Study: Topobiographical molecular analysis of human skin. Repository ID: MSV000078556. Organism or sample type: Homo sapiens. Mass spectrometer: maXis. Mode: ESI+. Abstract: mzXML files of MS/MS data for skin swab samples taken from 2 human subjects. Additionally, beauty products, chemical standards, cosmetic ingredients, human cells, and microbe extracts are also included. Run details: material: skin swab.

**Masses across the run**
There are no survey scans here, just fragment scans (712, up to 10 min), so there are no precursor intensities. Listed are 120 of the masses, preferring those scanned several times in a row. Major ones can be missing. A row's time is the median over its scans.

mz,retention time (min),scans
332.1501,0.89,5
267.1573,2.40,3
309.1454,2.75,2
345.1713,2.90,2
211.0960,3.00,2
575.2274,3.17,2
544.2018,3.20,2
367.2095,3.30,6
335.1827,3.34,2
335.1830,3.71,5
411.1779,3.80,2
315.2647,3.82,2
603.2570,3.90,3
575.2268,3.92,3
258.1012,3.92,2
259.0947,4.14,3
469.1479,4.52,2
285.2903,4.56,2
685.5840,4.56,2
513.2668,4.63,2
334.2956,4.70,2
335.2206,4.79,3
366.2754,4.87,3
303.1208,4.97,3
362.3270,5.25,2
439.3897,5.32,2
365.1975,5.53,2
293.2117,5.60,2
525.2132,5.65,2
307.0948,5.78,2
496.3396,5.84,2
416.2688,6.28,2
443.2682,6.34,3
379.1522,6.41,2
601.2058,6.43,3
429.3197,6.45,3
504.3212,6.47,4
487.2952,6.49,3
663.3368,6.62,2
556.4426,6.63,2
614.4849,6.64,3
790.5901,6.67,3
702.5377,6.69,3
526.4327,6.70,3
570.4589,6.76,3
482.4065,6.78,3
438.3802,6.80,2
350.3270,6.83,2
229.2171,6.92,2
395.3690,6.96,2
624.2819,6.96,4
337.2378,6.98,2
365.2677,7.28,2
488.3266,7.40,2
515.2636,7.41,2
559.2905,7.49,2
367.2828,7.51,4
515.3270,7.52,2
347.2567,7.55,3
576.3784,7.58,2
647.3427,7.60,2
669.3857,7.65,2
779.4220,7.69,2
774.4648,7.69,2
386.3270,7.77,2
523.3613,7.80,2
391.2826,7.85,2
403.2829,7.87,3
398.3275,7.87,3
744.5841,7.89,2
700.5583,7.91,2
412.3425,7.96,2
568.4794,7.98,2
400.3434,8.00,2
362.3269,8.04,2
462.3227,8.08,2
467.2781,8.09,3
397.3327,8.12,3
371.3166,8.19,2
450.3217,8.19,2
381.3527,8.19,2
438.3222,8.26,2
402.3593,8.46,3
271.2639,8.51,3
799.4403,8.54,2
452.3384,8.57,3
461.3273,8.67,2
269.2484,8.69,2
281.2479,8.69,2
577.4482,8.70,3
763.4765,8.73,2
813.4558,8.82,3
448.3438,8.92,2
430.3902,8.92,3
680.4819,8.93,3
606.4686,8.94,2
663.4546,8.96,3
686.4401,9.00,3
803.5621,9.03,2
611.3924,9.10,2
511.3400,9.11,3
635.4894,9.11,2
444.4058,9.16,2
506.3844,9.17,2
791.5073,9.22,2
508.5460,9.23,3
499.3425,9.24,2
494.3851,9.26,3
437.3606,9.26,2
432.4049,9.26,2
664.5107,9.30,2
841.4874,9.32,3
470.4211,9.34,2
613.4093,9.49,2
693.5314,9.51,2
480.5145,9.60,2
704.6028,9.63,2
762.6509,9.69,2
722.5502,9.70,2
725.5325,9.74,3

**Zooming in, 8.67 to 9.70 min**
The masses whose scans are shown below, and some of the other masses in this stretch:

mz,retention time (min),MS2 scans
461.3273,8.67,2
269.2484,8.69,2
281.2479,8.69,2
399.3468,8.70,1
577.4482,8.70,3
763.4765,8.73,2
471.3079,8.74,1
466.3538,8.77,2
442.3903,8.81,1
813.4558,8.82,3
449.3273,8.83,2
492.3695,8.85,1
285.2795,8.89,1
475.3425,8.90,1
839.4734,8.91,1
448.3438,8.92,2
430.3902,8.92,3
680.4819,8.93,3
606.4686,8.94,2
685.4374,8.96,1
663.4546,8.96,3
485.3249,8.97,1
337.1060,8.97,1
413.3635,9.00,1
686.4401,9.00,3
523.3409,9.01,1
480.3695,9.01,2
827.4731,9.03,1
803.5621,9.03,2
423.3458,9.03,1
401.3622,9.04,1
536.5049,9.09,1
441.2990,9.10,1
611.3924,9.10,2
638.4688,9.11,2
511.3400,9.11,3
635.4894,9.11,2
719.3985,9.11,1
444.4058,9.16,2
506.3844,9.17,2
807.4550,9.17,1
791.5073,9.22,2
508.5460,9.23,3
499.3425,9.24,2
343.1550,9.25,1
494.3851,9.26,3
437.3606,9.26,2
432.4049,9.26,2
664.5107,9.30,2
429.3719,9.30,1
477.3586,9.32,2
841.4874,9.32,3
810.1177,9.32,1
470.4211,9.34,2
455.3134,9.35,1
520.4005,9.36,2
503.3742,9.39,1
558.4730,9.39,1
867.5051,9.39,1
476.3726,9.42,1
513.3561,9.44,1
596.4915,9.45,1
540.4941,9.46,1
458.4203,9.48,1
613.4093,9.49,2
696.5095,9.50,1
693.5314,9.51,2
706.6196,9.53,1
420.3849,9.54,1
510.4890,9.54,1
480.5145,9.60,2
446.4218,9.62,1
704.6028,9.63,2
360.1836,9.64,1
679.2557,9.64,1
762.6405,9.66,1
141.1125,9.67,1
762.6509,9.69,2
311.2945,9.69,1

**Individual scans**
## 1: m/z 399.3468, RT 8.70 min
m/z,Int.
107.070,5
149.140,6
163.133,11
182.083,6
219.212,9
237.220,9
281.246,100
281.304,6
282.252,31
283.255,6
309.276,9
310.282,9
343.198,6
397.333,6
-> Ion C24H47O4+, likely [M+H]+ of C24H46O4; structure open. Confidence 0.92. Class: Fatty Acyls.
Possible structures for C24H46O4 [M+H]+ (probability): CCCCCCC=CCCCCCCCC(=O)OCCOCCOCCCC (in silico) (0.21); none of these (0.79)
Peaks: 309.276 C20H37O2+; 281.246 C18H33O2+; 237.220 C16H29O+; 219.212 C16H27+; 163.133 C8H19O3+; 107.070 C4H11O3+

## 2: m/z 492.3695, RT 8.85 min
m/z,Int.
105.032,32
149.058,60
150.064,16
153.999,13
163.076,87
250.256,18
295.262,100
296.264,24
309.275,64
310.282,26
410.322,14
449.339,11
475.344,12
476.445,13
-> Ion C29H50NO5+, likely [M+NH4]+ of C29H46O5; structure open. Confidence 0.89. Class: Benzene and substituted derivatives.
Possible structures for C29H46O5 [M+NH4]+ (probability): 2-[2-[(Z)-octadec-9-enoyl]oxyethoxy]ethyl benzoate, CCCCCCCCC=CCCCCCCCC(=O)OCCOCCOC(=O)c1ccccc1 (0.51); 2-[1-[(Z)-octadec-9-enoyl]oxyethoxy]ethyl benzoate, CCCCCCCCC=CCCCCCCCC(=O)OC(C)OCCOC(=O)c1ccccc1 (0.03); none of these (0.46)
Peaks: 475.344 C29H47O5+; 410.322 C24H44NO4+; 309.275 C20H37O2+; 295.262 C19H35O2+; 163.076 C10H11O2+; 149.058 C9H9O2+; 105.032 C7H5O+

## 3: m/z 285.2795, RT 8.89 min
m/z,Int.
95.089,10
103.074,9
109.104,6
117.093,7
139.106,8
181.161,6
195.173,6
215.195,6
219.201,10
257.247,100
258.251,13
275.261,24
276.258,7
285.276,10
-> [M+H]+ of C18H36O2; a weak lead is ethyl hexadecanoate, CCCCCCCCCCCCCCCC(=O)OCC or something close to it. Confidence 0.56. Class: Fatty Acyls.
Peaks: 285.276 C18H37O2+ (precursor); 257.247 C16H33O2+; 103.074 C5H11O2+

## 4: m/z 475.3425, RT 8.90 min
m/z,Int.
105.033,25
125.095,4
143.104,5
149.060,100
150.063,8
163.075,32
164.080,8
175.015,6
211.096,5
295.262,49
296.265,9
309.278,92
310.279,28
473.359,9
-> Comes out with scan 2, and together they fit one molecule, C29H46O5, as [M+NH4]+ there and [M+H]+ here. [M+H]+ of C29H46O5; a weak lead is 2-[2-[(Z)-octadec-9-enoyl]oxyethoxy]ethyl benzoate, CCCCCCCCC=CCCCCCCCC(=O)OCCOCCOC(=O)c1ccccc1 or something close to it. Confidence 0.62.
Peaks: 309.278 C20H37O2+; 295.262 C19H35O2+; 211.096 C11H15O4+; 163.075 C10H11O2+; 149.060 C9H9O2+; 125.095 C8H13O+; 105.033 C7H5O+

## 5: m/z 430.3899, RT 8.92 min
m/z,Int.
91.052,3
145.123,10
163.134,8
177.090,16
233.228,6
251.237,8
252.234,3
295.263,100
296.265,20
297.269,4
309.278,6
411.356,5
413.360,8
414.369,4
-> Best ion formula, uncertain: C25H52NO4+. Some main peaks are unassigned, so the spectrum may be mixed.

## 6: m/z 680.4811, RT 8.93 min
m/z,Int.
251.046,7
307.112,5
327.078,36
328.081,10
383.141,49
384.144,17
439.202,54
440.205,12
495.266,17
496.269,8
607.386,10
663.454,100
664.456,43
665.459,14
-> [M+NH4]+ of C42H63O4P, probably Tris(2,4-di-tert-butylphenyl)phosphate, CC(C)(C)c1ccc(OP(=O)(Oc2ccc(C(C)(C)C)cc2C(C)(C)C)Oc2ccc(C(C)(C)C)cc2C(C)(C)C)c(C(C)(C)C)c1. Confidence 0.84.
Possible structures for C42H63O4P [M+NH4]+ (probability): Tris(2,4-di-tert-butylphenyl)phosphate, CC(C)(C)c1ccc(OP(=O)(Oc2ccc(C(C)(C)C)cc2C(C)(C)C)Oc2ccc(C(C)(C)C)cc2C(C)(C)C)c(C(C)(C)C)c1 (0.84); none of these (0.16)
Peaks: 663.454 C42H64O4P+; 607.386 C38H56O4P+; 495.266 C30H40O4P+; 439.202 C26H32O4P+; 383.141 C22H24O4P+; 307.112 C23H15O+

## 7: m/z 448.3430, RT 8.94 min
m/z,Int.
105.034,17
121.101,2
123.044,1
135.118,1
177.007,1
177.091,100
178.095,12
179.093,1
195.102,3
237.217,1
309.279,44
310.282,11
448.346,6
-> [M+NH4]+ of C27H42O4; a weak lead is 1-octadec-9-enoyloxyethyl benzoate, CCCCCCCCC=CCCCCCCCC(=O)OC(C)OC(=O)c1ccccc1 or something close to it. Confidence 0.50.
Peaks: 309.279 C20H37O2+; 177.091 C11H13O2+; 105.034 C7H5O+

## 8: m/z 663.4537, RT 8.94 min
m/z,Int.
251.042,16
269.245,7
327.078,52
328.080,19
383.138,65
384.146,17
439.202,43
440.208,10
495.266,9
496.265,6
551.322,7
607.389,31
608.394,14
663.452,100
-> Elutes with scan 6, and together they fit one molecule, C42H63O4P, as [M+NH4]+ there and [M+H]+ here. [M+H]+ of C42H63O4P, probably Tris(2,4-di-tert-butylphenyl)phosphate, CC(C)(C)c1ccc(OP(=O)(Oc2ccc(C(C)(C)C)cc2C(C)(C)C)Oc2ccc(C(C)(C)C)cc2C(C)(C)C)c(C(C)(C)C)c1. Confidence 0.73. Class: Organic phosphoric acids and derivatives.
Possible structures for C42H63O4P [M+H]+ (probability): Tris(2,4-di-tert-butylphenyl)phosphate, CC(C)(C)c1ccc(OP(=O)(Oc2ccc(C(C)(C)C)cc2C(C)(C)C)Oc2ccc(C(C)(C)C)cc2C(C)(C)C)c(C(C)(C)C)c1 (0.73); none of these (0.27)
Peaks: 663.452 C42H64O4P+ (precursor); 607.389 C38H56O4P+; 551.322 C34H48O4P+; 495.266 C30H40O4P+; 439.202 C26H32O4P+; 383.138 C22H24O4P+

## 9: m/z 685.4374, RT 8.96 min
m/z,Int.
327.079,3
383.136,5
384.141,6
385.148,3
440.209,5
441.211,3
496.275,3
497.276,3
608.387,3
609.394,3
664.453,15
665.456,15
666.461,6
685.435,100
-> Comes out with scan 6, and together they fit one molecule, C42H63O4P, as [M+NH4]+ there and [M+Na]+ here. So this ion is probably C42H63NaO4P+.

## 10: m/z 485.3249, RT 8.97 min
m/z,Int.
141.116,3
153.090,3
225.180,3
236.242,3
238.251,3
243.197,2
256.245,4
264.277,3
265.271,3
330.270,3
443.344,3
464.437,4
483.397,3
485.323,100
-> Ion formula C28H46NaO5+; adduct and structure open. This ion alone may not settle the call.

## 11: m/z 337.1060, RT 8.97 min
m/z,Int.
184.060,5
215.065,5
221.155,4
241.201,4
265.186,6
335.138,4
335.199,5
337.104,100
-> Best ion formula, uncertain: C18H18NaO5+. This ion alone may not settle the call.

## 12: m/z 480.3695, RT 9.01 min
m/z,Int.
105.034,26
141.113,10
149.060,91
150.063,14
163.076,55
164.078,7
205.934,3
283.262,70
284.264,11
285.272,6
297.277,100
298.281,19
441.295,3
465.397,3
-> Ion C28H50NO5+, likely [M+NH4]+ of C28H46O5; structure open. Confidence 0.95.
Peaks: 297.277 C19H37O2+; 283.262 C18H35O2+; 163.076 C10H11O2+; 149.060 C9H9O2+; 105.034 C7H5O+

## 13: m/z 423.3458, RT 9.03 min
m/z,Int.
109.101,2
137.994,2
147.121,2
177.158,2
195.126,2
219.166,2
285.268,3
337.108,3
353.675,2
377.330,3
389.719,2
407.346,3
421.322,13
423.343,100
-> Best ion formula, uncertain: C24H48NaO4+. This ion alone may not settle the call.

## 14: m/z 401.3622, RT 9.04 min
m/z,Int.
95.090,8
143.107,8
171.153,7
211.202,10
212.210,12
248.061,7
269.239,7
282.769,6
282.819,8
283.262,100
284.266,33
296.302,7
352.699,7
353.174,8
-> Best ion formula, uncertain: C24H49O4+. Confidence 0.55.
Possible structures for C24H48O4 [M+H]+ (probability): 2-(2-butoxyethoxy)ethyl hexadecanoate, CCCCCCCCCCCCCCCC(=O)OCCOCCOCCCC (0.20); 2-(2-butoxyethoxy)ethyl 2-hexyldecanoate, CCCCCCCCC(CCCCCC)C(=O)OCCOCCOCCCC (0.07); none of these (0.73)
Peaks: 283.262 C18H35O2+; 211.202 C14H27O+; 143.107 C8H15O2+

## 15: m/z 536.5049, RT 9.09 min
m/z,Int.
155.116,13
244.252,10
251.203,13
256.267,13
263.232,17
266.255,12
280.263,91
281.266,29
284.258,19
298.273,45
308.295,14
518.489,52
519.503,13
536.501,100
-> Ion formula C34H66NO3+; adduct and structure open. Confidence 0.98.
Peaks: 536.501 C34H66NO3+ (precursor); 518.489 C34H64NO2+; 308.295 C20H38NO+; 298.273 C18H36NO2+; 284.258 C17H34NO2+; 280.263 C18H34NO+

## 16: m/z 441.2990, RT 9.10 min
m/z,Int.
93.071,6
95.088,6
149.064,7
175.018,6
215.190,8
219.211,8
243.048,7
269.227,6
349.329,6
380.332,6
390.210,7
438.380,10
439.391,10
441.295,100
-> Best ion formula, uncertain: C26H42NaO4+. This ion alone may not settle the call.

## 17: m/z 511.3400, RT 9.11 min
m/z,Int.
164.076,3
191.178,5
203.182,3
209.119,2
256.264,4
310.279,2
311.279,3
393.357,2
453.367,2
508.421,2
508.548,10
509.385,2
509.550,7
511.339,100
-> Best ion formula, uncertain: C30H48NaO5+. This ion alone may not settle the call.

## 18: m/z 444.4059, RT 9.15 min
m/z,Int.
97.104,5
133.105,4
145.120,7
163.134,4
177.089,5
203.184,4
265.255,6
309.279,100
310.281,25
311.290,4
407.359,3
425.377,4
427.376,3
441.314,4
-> Ion formula C26H54NO4+; adduct and structure open. Some main peaks are unassigned, so the spectrum may be mixed.

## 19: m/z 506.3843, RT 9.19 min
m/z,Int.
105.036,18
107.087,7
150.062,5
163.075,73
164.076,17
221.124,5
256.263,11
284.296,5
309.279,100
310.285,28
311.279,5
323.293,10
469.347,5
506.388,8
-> Best ion formula, uncertain: C30H52NO5+. Confidence 0.66.
Peaks: 323.293 C21H39O2+; 309.279 C20H37O2+; 284.296 C18H38NO+; 256.263 C16H34NO+; 163.075 C10H11O2+

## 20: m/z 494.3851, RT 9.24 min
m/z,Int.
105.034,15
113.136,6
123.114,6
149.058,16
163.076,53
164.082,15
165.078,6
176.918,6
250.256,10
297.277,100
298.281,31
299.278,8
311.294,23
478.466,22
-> Ion C29H52NO5+, likely [M+NH4]+ of C29H48O5; structure open. Confidence 0.83. Class: Benzene and substituted derivatives. A better scan would help confirm this.
Possible structures for C29H48O5 [M+NH4]+ (probability): CCCCCCCCCCCCCCCC(=O)OCC(C)OCC(C)OC(=O)c1ccccc1 (in silico) (0.15); none of these (0.85)
Peaks: 311.294 C20H39O2+; 297.277 C19H37O2+; 163.076 C10H11O2+; 149.058 C9H9O2+; 123.114 C9H15+; 105.034 C7H5O+

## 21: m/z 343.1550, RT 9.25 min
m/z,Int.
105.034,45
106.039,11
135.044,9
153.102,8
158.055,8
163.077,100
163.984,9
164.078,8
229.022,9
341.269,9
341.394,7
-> Ion formula C20H23O5+; adduct and structure open. Some main peaks are unassigned, so the spectrum may be mixed.

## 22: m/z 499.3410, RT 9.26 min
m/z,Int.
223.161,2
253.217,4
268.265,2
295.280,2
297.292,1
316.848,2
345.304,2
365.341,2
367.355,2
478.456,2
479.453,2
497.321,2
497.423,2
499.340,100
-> Appears at about the same time as scan 20, and the two masses fit one molecule, C29H48O5, as [M+NH4]+ there and [M+Na]+ here. That would make the ion C29H48NaO5+.

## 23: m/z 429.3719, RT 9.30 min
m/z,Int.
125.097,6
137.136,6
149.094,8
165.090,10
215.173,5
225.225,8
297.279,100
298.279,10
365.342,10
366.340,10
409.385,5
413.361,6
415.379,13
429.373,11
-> Best ion formula, uncertain: C29H49O2+. A better scan would help confirm this. Confidence 0.76.
Peaks: 429.373 C29H49O2+ (precursor); 365.342 C24H45O2+; 297.279 C19H37O2+; 165.090 C10H13O2+; 149.094 C10H13O+; 125.097 C8H13O+

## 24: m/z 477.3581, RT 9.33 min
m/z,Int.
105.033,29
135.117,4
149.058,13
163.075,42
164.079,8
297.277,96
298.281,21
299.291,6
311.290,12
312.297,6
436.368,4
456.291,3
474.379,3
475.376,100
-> Comes out with scan 20, and the two masses fit one molecule, C29H48O5, as [M+NH4]+ there and [M+H]+ here. That would make the ion C29H49O5+.
Peaks: 311.290 C20H39O2+; 299.291 C19H39O2+; 297.277 C19H37O2+; 163.075 C10H11O2+; 149.058 C9H9O2+; 135.117 C10H15+; 105.033 C7H5O+

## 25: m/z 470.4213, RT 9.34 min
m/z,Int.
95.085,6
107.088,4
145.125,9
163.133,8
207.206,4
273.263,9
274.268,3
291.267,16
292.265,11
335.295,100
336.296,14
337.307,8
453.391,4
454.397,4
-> Best ion formula, uncertain: C28H56NO4+. Some main peaks are unassigned, so the spectrum may be mixed.

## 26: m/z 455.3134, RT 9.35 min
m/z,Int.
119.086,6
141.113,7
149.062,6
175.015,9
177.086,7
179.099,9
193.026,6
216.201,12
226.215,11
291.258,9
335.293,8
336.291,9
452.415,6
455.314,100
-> Best ion formula, uncertain: C27H44NaO4+. This ion alone may not settle the call.

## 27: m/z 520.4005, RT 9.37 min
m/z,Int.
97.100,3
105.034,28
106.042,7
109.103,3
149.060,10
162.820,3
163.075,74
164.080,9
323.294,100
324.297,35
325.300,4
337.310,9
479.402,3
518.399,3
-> Ion C31H54NO5+, likely [M+NH4]+ of C31H50O5; structure open. Confidence 0.73.
Peaks: 337.310 C22H41O2+; 323.294 C21H39O2+; 163.075 C10H11O2+; 149.060 C9H9O2+; 105.034 C7H5O+

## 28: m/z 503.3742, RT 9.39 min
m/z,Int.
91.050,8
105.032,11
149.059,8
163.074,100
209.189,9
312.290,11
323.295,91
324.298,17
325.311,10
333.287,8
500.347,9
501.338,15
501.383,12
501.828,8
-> Elutes with scan 27, and together they fit one molecule, C31H50O5, as [M+NH4]+ there and [M+H]+ here. That would make the ion C31H51O5+.
Peaks: 325.311 C21H41O2+; 323.295 C21H39O2+; 209.189 C14H25O+; 163.074 C10H11O2+; 149.059 C9H9O2+; 105.032 C7H5O+

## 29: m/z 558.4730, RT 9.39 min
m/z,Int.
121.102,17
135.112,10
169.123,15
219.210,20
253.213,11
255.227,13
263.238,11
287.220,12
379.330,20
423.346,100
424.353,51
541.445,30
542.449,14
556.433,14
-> Best ion formula, uncertain: C32H64NO6+. This ion alone may not settle the call. Confidence 0.56.
Peaks: 541.445 C32H61O6+; 287.220 C16H31O4+; 263.238 C18H31O+; 253.213 C16H29O2+; 219.210 C16H27+; 169.123 C10H17O2+; 121.102 C9H13+

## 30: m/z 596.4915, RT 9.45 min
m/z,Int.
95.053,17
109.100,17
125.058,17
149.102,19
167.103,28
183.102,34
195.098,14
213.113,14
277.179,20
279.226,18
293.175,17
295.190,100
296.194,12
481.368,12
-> Best ion formula, uncertain: C35H66NO6+. Confidence 0.57.
Peaks: 295.190 C17H27O4+; 293.175 C17H25O4+; 277.179 C17H25O3+; 195.098 C11H15O3+; 183.102 C10H15O3+; 125.058 C7H9O2+; 109.100 C8H13+

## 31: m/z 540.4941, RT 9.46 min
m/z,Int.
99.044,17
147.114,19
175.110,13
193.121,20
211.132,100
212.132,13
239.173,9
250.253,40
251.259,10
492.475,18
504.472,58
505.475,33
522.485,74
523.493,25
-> Best ion formula, uncertain: C33H66NO4+. A better scan would help confirm this. Confidence 0.86.
Peaks: 522.485 C33H64NO3+; 504.472 C33H62NO2+; 492.475 C32H62NO2+; 250.253 C17H32N+; 211.132 C12H19O3+; 193.121 C12H17O2+; 175.110 C12H15O+; 99.044 C5H7O2+

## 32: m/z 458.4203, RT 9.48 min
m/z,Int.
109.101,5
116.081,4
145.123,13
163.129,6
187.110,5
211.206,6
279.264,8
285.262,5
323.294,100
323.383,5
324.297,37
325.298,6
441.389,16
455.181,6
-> Best ion formula, uncertain: C27H56NO4+. Some main peaks are unassigned, so the spectrum may be mixed.

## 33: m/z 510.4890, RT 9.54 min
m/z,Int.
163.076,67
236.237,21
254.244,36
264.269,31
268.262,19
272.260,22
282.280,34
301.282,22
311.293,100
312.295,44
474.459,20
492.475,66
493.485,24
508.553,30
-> Best ion formula, uncertain: C32H64NO3+. Confidence 0.81.
Peaks: 492.475 C32H62NO2+; 474.459 C32H60NO+; 311.293 C20H39O2+; 282.280 C18H36NO+; 272.260 C16H34NO2+; 268.262 C17H34NO+; 264.269 C18H34N+; 254.244 C16H32NO+; 236.237 C16H30N+

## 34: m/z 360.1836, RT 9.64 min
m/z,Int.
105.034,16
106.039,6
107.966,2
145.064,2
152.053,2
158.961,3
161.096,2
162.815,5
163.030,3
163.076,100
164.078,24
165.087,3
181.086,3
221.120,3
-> [M+NH4]+ of C20H22O5; probably Di(propylene glycol) dibenzoate, CC(COCC(C)OC(=O)c1ccccc1)OC(=O)c1ccccc1 or a near isomer. Confidence 0.81. Class: Benzene and substituted derivatives.
Possible structures for C20H22O5 [M+NH4]+ (probability): Di(propylene glycol) dibenzoate, CC(COCC(C)OC(=O)c1ccccc1)OC(=O)c1ccccc1 (0.34); 2-(2-benzoyloxypropoxy)propyl benzoate, CC(COC(=O)c1ccccc1)OCC(C)OC(=O)c1ccccc1 (0.14); 2-(1-benzoyloxypropan-2-yloxy)propyl benzoate, CC(COC(=O)c1ccccc1)OC(C)COC(=O)c1ccccc1 (0.06); 3-(3-benzoyloxypropoxy)propyl benzoate, O=C(OCCCOCCCOC(=O)c1ccccc1)c1ccccc1 (0.04); none of these (0.42)
Peaks: 163.076 C10H11O2+; 105.034 C7H5O+

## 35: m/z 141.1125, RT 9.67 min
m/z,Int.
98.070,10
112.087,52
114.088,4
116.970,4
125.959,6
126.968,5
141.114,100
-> Ion C6H13N4+, likely [M+H]+ of C6H12N4; structure open. A better scan would help confirm this. Confidence 0.76.
Possible structures for C6H12N4 [M+H]+ (probability): Methenamine, C1N2CN3CN1CN(C2)C3 (0.22); 1,3,5,7-tetrazatricyclo[5.1.1.13,5]decane, C1N2CN1CN1CN(C1)C2 (0.13); 1,3,5-triazatricyclo[3.3.1.03,7]nonan-7-amine, NC12CN3CN(CN1C3)C2 (0.03); none of these (0.62)
Peaks: 141.114 C6H13N4+ (precursor); 112.087 C5H10N3+; 98.070 C4H8N3+

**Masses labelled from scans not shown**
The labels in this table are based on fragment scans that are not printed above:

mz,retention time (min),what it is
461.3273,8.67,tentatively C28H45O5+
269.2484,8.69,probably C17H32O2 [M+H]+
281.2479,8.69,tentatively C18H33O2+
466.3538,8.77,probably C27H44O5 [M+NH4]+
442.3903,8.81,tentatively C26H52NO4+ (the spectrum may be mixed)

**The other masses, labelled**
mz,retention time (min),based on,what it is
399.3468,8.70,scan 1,probably C24H46O4 [M+H]+
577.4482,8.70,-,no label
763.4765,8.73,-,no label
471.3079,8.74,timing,probably [M+Na]+ of the molecule that gives 466.3538 (C27H44O5)
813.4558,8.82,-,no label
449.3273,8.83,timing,probably [M+H]+ of the molecule that gives 466.3538 (C27H44O5)
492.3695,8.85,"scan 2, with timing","probably [M+NH4]+ of the molecule that gives 475.3425 (C29H46O5), usually a lab contaminant"
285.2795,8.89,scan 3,"tentatively ethyl hexadecanoate or an isomer, C18H36O2 [M+H]+"
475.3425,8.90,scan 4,"tentatively 2-[2-[(Z)-octadec-9-enoyl]oxyethoxy]ethyl benzoate or an isomer, C29H46O5 [M+H]+, usually a lab contaminant"
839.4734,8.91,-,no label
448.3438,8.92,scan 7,"tentatively 1-octadec-9-enoyloxyethyl benzoate or an isomer, C27H42O4 [M+NH4]+"
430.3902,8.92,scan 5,tentatively C25H52NO4+ (the spectrum may be mixed)
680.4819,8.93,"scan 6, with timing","probably [M+NH4]+ of the molecule that gives 663.4546 (likely Tris(2,4-di-tert-butylphenyl)phosphate), usually a lab contaminant"
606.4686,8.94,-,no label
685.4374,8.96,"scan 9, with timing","probably [M+Na]+ of the molecule that gives 663.4546 (likely Tris(2,4-di-tert-butylphenyl)phosphate), usually a lab contaminant"
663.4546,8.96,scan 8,"likely Tris(2,4-di-tert-butylphenyl)phosphate, C42H63O4P [M+H]+, usually a lab contaminant"
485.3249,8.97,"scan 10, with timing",probably [M+Na]+ of the molecule that gives 480.3695 (C28H46O5)
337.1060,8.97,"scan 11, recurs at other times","tentatively C18H18NaO5+ (perhaps background, or a peak's tail)"
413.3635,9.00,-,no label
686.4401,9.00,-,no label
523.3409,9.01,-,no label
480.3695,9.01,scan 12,probably C28H46O5 [M+NH4]+
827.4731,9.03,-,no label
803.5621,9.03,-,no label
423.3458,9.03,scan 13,tentatively C24H48NaO4+
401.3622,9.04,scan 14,tentatively C24H49O4+
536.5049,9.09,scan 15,C34H66NO3+
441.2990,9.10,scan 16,tentatively C26H42NaO4+
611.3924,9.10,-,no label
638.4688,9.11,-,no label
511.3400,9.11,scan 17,tentatively C30H48NaO5+
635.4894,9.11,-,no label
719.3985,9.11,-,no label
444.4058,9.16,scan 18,probably C26H54NO4+ (the spectrum may be mixed)
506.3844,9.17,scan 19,tentatively C30H52NO5+
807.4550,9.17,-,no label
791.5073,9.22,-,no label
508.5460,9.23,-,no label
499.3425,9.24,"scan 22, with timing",probably [M+Na]+ of the molecule that gives 494.3851 (C29H48O5)
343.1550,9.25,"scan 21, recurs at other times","probably C20H23O5+ (the spectrum may be mixed) (perhaps background, or a peak's tail)"
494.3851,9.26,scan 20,probably C29H48O5 [M+NH4]+
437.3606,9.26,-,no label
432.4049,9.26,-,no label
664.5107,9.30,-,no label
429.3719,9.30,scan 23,tentatively C29H49O2+
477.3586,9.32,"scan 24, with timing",probably [M+H]+ of the molecule that gives 494.3851 (C29H48O5)
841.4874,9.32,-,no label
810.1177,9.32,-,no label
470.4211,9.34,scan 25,tentatively C28H56NO4+ (the spectrum may be mixed)
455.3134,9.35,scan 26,tentatively C27H44NaO4+
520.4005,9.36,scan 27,probably C31H50O5 [M+NH4]+
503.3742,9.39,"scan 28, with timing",probably [M+H]+ of the molecule that gives 520.4005 (C31H50O5)
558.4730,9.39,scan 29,tentatively C32H64NO6+
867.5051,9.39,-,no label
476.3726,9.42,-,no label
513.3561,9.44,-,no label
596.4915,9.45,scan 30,tentatively C35H66NO6+
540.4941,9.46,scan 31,tentatively C33H66NO4+
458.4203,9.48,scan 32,tentatively C27H56NO4+ (the spectrum may be mixed)
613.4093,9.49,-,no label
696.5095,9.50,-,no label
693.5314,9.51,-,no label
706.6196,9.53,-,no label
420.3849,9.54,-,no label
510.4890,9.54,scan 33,tentatively C32H64NO3+
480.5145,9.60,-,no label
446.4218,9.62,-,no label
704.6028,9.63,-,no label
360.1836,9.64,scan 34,"likely Di(propylene glycol) dibenzoate or an isomer, C20H22O5 [M+NH4]+, usually a lab contaminant"
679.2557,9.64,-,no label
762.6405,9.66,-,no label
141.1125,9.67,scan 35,probably C6H12N4 [M+H]+
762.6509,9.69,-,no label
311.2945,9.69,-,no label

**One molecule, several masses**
- At 8.77 min, 3 masses probably come from one molecule, C27H44O5: 466.3538 [M+NH4]+, 449.3273 [M+H]+ and 471.3079 [M+Na]+.
- At 8.90 min, 2 masses probably come from one molecule, tentatively 2-[2-[(Z)-octadec-9-enoyl]oxyethoxy]ethyl benzoate or an isomer (C29H46O5), usually a lab contaminant: 475.3425 [M+H]+ and 492.3695 [M+NH4]+.
- At 8.96 min, 3 masses probably come from one molecule, likely Tris(2,4-di-tert-butylphenyl)phosphate (C42H63O4P), usually a lab contaminant: 663.4546 [M+H]+, 685.4374 [M+Na]+ and 680.4819 [M+NH4]+.
- At 9.01 min, 2 masses probably come from one molecule, C28H46O5: 480.3695 [M+NH4]+ and 485.3249 [M+Na]+.
- At 9.26 min, 3 masses probably come from one molecule, C29H48O5: 494.3851 [M+NH4]+, 477.3586 [M+H]+ and 499.3425 [M+Na]+.
- At 9.36 min, 2 masses probably come from one molecule, C31H50O5: 520.4005 [M+NH4]+ and 503.3742 [M+H]+.